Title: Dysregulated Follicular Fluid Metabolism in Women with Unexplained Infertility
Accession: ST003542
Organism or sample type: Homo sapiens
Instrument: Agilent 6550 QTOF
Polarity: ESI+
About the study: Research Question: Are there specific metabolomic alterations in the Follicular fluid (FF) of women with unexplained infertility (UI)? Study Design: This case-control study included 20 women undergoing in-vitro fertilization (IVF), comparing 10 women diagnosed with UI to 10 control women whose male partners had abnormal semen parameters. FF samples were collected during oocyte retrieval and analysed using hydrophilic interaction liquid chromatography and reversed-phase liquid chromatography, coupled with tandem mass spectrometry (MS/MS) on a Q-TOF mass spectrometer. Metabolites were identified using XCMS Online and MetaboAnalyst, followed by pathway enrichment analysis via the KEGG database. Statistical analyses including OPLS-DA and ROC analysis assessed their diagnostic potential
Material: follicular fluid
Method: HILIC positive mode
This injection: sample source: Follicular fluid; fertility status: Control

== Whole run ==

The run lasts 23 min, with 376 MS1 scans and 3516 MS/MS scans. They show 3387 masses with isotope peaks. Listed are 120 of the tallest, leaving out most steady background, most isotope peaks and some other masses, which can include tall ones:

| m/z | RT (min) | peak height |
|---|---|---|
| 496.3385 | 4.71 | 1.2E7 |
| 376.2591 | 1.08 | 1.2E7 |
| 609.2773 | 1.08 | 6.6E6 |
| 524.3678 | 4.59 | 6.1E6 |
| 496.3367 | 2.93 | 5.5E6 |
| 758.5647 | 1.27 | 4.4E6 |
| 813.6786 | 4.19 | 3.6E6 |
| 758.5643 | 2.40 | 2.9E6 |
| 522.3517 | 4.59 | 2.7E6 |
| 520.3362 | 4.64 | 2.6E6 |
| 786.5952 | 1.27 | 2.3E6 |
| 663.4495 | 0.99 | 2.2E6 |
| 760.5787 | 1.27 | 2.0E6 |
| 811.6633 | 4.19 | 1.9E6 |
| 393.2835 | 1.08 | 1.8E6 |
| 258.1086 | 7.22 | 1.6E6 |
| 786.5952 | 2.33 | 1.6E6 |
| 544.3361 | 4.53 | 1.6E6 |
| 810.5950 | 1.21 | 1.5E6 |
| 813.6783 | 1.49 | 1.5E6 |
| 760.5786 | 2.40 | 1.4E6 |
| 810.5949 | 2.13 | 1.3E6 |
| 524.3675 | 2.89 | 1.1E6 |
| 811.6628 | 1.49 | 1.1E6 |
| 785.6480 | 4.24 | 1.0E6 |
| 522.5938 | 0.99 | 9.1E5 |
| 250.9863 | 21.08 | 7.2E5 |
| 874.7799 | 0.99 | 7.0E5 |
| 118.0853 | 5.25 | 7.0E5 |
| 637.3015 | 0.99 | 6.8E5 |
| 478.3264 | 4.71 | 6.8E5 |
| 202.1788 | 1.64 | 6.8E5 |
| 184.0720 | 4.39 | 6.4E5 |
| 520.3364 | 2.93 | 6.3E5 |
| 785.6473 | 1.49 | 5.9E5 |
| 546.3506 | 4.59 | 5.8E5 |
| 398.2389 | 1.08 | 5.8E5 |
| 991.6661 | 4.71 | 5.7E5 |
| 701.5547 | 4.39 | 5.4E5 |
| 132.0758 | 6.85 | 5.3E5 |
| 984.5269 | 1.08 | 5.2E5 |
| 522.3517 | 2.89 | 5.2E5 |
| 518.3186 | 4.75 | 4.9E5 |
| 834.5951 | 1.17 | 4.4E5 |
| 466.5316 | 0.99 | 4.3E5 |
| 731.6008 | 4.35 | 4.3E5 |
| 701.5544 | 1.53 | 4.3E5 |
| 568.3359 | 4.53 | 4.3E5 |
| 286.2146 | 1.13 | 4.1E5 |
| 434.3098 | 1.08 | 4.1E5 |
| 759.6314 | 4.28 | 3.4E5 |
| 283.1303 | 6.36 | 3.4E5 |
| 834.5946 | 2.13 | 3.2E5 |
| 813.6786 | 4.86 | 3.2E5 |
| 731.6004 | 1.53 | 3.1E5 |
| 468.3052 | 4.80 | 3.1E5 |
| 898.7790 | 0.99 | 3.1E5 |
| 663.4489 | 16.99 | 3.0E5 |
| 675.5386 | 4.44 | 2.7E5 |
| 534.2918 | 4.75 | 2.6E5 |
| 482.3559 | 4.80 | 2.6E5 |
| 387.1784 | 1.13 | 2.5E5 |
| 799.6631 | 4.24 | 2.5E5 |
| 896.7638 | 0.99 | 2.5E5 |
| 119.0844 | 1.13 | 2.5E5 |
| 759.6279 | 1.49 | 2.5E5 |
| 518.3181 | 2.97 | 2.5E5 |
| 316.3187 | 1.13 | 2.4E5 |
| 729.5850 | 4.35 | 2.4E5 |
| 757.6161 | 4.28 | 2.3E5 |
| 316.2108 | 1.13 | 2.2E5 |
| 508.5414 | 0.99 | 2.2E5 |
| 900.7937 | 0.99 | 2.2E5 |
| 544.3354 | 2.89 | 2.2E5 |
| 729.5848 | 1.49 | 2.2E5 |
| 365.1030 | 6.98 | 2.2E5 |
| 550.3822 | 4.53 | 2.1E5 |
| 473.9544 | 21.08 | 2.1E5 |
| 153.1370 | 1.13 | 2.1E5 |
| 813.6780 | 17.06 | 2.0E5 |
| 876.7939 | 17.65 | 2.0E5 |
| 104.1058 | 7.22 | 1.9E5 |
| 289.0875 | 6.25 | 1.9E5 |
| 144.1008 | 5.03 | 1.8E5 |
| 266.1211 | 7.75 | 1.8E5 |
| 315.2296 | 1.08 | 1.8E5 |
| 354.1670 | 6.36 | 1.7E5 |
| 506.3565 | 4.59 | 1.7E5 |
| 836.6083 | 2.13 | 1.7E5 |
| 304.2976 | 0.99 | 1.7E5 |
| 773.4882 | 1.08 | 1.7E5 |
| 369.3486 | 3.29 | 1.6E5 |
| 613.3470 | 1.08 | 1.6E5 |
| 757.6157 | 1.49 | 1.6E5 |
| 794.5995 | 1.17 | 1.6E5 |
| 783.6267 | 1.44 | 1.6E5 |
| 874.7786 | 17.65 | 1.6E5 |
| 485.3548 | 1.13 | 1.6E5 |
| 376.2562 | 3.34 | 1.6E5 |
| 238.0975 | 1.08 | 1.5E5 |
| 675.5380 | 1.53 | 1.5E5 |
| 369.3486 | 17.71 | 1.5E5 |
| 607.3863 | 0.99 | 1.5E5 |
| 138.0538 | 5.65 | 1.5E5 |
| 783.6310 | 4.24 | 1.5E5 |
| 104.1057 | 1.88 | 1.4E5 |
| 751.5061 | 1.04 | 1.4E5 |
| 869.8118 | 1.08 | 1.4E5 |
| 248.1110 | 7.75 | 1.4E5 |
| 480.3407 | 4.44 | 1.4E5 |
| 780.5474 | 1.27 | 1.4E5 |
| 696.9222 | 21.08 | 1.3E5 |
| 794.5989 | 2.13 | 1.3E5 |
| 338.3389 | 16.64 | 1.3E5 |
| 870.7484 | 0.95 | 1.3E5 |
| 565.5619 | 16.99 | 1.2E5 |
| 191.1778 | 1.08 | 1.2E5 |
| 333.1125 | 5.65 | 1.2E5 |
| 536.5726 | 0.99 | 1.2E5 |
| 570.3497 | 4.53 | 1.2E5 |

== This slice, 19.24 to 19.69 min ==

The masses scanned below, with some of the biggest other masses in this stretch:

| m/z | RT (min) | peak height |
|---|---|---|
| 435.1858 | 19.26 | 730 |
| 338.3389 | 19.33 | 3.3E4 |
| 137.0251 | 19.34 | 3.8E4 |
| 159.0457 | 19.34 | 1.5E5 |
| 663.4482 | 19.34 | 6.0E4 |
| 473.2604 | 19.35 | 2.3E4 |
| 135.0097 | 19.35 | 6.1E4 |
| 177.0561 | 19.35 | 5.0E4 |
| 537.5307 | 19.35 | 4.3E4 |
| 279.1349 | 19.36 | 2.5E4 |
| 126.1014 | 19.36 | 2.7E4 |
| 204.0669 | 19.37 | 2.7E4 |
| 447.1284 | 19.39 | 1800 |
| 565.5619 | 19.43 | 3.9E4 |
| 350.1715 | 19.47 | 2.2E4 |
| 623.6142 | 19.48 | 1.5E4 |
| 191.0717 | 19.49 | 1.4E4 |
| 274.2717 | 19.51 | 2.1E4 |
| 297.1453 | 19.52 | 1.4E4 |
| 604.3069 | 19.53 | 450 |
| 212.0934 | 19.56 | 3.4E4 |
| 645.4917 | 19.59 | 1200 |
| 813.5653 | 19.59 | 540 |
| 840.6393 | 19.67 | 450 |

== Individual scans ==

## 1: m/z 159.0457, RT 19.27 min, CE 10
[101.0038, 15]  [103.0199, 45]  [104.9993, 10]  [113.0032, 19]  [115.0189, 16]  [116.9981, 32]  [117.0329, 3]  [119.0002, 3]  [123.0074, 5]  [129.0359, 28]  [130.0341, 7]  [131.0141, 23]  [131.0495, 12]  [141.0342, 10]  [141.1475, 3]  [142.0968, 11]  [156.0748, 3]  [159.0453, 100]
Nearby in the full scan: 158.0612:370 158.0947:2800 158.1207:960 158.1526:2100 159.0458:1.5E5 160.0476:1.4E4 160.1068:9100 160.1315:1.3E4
Mass differences fit C2H4 to 131.0141, CH2O to 129.0359, C3H6 to 116.9981, C2H6O to 113.0032.

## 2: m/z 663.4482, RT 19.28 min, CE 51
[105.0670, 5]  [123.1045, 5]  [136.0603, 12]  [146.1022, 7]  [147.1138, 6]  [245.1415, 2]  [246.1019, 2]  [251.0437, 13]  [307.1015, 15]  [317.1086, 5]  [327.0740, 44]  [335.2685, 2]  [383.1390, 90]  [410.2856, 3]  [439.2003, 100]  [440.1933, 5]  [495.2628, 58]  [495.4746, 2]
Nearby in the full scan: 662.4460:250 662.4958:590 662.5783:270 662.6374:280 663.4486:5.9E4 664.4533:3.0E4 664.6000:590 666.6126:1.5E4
The ion is C42H64O4P+. This scan alone may not settle the call.

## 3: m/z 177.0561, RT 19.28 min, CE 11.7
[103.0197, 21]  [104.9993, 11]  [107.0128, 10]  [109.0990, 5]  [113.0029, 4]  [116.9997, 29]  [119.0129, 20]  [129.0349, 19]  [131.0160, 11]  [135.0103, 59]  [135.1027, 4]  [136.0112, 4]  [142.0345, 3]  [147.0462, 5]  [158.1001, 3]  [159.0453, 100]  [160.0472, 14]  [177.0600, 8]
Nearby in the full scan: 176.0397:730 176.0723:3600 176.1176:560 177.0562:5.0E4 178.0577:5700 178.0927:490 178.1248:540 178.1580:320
Probably not a sample metabolite as such: aluminium adduct ion, AlC5H12NO4+.

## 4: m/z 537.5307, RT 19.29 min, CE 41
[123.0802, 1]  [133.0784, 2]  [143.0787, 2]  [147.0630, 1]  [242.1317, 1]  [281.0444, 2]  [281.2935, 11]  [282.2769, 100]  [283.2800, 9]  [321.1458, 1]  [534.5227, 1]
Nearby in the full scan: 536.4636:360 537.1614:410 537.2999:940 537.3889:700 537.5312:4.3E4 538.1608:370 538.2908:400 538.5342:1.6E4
[M+H]+ of C34H68N2O2; a weak lead is N-[2-(hexadecanoylamino)ethyl]hexadecanamide, CCCCCCCCCCCCCCCC(=O)NCCNC(=O)CCCCCCCCCCCCCCC or something close to it. Class: Fatty Acyls.
Annotated peaks:
282.2769: C18H36NO+

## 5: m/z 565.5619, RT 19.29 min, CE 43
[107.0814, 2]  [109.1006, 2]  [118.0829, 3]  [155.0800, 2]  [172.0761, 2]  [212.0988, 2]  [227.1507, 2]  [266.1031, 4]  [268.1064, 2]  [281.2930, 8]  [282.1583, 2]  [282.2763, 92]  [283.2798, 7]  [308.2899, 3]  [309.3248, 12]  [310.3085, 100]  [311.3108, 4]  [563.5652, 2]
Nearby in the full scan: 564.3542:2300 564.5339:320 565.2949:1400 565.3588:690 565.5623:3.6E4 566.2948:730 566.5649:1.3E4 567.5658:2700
The ion is C36H73N2O2+.

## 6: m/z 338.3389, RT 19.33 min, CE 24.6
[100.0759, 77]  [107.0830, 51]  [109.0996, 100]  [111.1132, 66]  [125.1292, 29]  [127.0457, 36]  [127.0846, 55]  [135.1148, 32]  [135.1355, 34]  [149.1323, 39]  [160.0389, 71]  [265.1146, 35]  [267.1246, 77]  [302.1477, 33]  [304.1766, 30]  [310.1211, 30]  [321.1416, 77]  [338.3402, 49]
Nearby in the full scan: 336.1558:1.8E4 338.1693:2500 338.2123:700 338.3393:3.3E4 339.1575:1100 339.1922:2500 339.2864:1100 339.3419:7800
Best ion formula, uncertain: C22H44NO+. This scan alone may not settle the call. Much of the strong signal is not assigned to this ion.

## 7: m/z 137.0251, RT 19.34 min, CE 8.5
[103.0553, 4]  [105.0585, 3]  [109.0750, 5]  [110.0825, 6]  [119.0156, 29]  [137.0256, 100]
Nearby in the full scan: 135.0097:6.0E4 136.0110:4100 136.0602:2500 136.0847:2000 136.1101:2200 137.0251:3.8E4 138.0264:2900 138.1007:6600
Best ion formula, uncertain: C4H9O3S+. This scan alone may not settle the call.
Annotated peaks:
119.0156: C4H7O2S+ (loss of H2O)
137.0256: C4H9O3S+ precursor

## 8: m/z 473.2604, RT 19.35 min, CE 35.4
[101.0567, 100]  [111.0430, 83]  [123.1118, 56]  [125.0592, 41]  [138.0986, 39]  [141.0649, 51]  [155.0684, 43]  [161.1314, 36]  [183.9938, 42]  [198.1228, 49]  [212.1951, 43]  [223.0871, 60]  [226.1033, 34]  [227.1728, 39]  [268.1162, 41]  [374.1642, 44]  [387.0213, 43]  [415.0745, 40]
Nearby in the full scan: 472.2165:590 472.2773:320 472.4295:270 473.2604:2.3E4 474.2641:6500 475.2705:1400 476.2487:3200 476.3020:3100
Small ions: 161.1314 C12H17+, 155.0684 C8H11O3+, 141.0649 C6H9N2O2+, 111.0430 C6H7O2+.

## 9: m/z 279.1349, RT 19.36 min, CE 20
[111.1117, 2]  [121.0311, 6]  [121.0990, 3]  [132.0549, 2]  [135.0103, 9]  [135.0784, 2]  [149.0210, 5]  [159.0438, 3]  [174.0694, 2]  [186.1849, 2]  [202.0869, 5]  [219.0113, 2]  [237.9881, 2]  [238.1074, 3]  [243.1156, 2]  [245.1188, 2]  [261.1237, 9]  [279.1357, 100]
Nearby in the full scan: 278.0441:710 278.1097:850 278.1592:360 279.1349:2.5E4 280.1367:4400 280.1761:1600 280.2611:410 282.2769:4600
Mass differences fit H2O to 261.1237.

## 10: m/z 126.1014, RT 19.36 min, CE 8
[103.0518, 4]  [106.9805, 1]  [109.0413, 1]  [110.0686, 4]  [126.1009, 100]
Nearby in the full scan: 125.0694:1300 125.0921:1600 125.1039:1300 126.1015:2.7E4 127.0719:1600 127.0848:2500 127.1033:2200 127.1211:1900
The ion is C6H12N3+. This scan alone may not settle the call.

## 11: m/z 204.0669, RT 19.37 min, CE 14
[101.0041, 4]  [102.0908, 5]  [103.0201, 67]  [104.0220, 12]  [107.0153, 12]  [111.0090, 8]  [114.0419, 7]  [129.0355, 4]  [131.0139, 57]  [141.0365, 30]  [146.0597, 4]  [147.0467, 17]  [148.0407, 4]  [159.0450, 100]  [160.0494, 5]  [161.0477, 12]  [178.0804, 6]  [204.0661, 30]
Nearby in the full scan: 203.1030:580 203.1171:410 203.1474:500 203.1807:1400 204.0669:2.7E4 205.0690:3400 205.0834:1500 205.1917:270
Mass differences fit CH3NO to 159.0450. Small ions: 102.0908 C5H12NO+.

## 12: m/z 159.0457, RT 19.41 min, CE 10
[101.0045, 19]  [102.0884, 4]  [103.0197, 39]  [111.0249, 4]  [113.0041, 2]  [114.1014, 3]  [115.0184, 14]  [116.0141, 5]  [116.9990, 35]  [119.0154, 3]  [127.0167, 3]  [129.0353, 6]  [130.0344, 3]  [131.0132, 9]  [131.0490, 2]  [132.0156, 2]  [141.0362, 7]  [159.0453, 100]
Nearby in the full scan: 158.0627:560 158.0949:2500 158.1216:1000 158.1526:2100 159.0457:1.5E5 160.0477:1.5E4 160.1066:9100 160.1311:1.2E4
Mass differences fit H2O to 141.0362, CH2O to 129.0353, C3H6 to 116.9990.

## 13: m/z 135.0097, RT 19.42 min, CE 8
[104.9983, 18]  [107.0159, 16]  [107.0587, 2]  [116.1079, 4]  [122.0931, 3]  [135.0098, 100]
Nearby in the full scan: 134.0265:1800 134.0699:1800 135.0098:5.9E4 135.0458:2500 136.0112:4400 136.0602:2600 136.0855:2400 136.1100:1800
Mass differences fit CO to 107.0159, CH2O to 104.9983.

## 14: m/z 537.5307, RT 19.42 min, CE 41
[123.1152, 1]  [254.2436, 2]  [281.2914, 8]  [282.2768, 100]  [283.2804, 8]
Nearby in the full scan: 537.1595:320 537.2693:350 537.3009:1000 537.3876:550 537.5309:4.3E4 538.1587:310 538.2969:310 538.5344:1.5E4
[M+H]+ of C34H68N2O2; a weak lead is N-[2-(hexadecanoylamino)ethyl]hexadecanamide, CCCCCCCCCCCCCCCC(=O)NCCNC(=O)CCCCCCCCCCCCCCC or something close to it.
Annotated peaks:
282.2768: C18H36NO+

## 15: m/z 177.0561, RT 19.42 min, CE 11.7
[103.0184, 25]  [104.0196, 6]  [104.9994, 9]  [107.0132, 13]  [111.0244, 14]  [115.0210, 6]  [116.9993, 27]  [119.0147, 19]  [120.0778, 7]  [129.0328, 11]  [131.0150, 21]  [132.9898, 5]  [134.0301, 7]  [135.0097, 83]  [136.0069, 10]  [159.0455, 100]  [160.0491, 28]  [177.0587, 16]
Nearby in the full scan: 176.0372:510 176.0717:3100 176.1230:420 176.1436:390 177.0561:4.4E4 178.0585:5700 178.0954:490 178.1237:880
Probably not a sample metabolite as such: aluminium adduct ion, AlC5H12NO4+.

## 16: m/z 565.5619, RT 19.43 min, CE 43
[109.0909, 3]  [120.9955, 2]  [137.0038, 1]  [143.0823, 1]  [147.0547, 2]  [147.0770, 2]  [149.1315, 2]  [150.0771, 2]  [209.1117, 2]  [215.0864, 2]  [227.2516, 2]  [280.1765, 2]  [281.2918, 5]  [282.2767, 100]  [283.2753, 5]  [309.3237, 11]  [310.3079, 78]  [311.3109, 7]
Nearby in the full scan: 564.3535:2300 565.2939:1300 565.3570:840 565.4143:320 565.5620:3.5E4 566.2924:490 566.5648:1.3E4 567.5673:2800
Likely N-[2-(hexadecanoylamino)ethyl]octadecanamide, CCCCCCCCCCCCCCCCCC(=O)NCCNC(=O)CCCCCCCCCCCCCCC or a close isomer (C36H72N2O2, [M+H]+).
Annotated peaks:
281.2918: C18H37N2+
282.2767: C18H36NO+
309.3237: C20H41N2+
310.3079: C20H40NO+

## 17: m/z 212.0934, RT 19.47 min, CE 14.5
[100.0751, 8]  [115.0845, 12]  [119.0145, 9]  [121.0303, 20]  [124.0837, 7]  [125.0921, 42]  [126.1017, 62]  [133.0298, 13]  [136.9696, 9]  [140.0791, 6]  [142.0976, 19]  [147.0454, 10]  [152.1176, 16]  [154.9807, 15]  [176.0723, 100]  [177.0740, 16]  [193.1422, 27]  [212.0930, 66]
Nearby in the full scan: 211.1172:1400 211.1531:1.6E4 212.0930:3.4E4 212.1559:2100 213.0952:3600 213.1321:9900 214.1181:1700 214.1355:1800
Mass differences fit 2 H2O to 176.0723, C3H9NO2 to 121.0303. Small ions: 126.1017 C6H12N3+.

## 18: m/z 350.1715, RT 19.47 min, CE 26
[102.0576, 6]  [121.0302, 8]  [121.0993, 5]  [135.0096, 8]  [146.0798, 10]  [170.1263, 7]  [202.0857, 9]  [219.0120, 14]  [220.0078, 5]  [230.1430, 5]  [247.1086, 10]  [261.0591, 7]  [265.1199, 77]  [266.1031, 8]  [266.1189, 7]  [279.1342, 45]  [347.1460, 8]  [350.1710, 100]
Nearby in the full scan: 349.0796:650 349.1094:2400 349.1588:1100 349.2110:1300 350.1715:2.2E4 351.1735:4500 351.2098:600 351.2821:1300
Formula candidates: C14H28N3O5S+ 0.79. If right, neutral C14H27N3O5S, [M+H]+. If C14H28N3O5S+: assigned ions: 279.1342 C11H23N2O4S+, 266.1031 C10H20NO5S+, 265.1199 C10H21N2O4S+, 247.1086 C10H19N2O3S+, 170.1263 C8H16N3O+, 146.0798 C6H12NO3+, 135.0096 C4H7O3S+, 121.0993 C9H13+, 121.0302 C4H9O2S+.

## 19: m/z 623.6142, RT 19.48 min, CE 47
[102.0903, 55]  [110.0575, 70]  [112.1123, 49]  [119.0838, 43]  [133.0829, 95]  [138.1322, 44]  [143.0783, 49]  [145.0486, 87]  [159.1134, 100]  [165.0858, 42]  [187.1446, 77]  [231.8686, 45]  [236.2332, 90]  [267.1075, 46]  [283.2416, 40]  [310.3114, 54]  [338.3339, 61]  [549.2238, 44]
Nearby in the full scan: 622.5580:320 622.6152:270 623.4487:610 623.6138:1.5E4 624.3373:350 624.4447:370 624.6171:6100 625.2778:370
Small ions: 145.0486 C6H9O4+, 102.0903 C5H12NO+.

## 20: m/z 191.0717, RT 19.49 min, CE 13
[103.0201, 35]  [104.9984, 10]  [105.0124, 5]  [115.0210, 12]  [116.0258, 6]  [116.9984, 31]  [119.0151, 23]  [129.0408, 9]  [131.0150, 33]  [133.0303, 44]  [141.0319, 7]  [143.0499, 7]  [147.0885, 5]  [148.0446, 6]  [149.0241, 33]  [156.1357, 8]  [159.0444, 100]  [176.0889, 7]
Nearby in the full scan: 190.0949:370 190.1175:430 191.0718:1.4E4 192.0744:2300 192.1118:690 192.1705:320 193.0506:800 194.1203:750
Mass differences fit CH4O to 159.0444, C3H6 to 149.0241.

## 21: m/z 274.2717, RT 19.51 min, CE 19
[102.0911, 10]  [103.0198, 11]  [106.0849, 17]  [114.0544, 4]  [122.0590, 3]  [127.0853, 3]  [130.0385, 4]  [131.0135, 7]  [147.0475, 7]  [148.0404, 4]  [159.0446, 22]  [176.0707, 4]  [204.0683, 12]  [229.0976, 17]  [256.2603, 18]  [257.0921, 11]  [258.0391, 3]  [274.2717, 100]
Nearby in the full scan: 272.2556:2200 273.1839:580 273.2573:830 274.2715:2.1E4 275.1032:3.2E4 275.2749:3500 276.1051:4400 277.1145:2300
C16H36NO2+; most likely C16H35NO2 as [M+H]+. No structure assigned.

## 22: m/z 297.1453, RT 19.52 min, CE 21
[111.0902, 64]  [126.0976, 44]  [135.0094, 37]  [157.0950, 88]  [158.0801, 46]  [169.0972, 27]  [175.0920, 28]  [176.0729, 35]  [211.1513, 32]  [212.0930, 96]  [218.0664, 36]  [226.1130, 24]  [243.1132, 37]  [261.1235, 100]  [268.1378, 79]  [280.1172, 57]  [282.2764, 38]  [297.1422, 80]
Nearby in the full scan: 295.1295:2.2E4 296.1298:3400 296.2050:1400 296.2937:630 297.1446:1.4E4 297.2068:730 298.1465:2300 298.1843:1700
Mass differences fit 2 H2O to 261.1235, 3 H2O to 243.1132. Small ions: 158.0801 C7H12NO3+, 111.0902 C6H11N2+.

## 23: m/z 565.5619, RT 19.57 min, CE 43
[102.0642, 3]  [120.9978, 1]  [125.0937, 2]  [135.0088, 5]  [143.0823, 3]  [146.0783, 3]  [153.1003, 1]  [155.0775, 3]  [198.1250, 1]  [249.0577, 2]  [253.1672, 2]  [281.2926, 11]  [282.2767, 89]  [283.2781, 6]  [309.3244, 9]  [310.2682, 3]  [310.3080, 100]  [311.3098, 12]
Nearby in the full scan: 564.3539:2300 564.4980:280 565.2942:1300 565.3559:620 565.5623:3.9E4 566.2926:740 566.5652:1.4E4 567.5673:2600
Likely N-[2-(hexadecanoylamino)ethyl]octadecanamide, CCCCCCCCCCCCCCCCCC(=O)NCCNC(=O)CCCCCCCCCCCCCCC or a close isomer (C36H72N2O2, [M+H]+).
Annotated peaks:
281.2926: C18H37N2+
282.2767: C18H36NO+
309.3244: C20H41N2+
310.3080: C20H40NO+

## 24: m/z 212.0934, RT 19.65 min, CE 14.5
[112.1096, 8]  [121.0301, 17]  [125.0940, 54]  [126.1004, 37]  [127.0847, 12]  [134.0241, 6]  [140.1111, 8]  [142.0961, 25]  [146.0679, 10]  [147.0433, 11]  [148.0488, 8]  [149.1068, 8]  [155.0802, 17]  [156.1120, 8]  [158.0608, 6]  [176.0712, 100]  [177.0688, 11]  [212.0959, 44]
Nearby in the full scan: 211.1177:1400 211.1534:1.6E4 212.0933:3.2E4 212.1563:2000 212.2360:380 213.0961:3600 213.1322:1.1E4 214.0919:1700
Mass differences fit 2 H2O to 176.0712, C3H9NO2 to 121.0301.

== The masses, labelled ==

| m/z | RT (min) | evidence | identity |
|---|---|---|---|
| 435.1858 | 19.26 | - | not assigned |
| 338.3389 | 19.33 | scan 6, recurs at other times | tentatively C22H44NO+ (the spectrum may be mixed) (perhaps background, or a peak's tail) |
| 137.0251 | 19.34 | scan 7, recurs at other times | tentatively C4H9O3S+ (perhaps background, or a peak's tail) |
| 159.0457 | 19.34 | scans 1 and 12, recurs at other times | not assigned (perhaps background, or a peak's tail) |
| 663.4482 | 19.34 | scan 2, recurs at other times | probably C42H64O4P+ (perhaps background, or a peak's tail) |
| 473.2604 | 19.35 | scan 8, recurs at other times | not assigned (perhaps background, or a peak's tail) |
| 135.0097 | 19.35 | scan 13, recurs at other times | not assigned (perhaps background, or a peak's tail) |
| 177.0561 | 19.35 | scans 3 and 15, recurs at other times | probably an aluminium adduct ion (perhaps background, or a peak's tail) |
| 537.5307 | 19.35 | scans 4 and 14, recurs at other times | tentatively N-[2-(hexadecanoylamino)ethyl]hexadecanamide or an isomer, C34H68N2O2 [M+H]+, usually a lab contaminant (perhaps background, or a peak's tail) |
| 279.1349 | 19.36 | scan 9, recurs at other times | not assigned (perhaps background, or a peak's tail) |
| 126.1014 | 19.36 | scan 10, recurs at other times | probably C6H12N3+ (perhaps background, or a peak's tail) |
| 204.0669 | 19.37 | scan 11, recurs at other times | not assigned (perhaps background, or a peak's tail) |
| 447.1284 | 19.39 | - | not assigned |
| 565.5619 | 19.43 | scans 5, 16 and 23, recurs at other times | likely N-[2-(hexadecanoylamino)ethyl]octadecanamide or an isomer, C36H72N2O2 [M+H]+, usually a lab contaminant (perhaps background, or a peak's tail) |
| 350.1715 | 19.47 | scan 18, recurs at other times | not assigned (perhaps background, or a peak's tail) |
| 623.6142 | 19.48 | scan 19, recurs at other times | not assigned (perhaps background, or a peak's tail) |
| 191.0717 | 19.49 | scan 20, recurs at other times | not assigned (perhaps background, or a peak's tail) |
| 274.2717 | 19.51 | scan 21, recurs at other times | probably C16H35NO2 [M+H]+ (perhaps background, or a peak's tail) |
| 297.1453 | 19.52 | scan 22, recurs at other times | not assigned (perhaps background, or a peak's tail) |
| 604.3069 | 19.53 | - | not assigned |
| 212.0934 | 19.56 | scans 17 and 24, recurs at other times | not assigned (perhaps background, or a peak's tail) |
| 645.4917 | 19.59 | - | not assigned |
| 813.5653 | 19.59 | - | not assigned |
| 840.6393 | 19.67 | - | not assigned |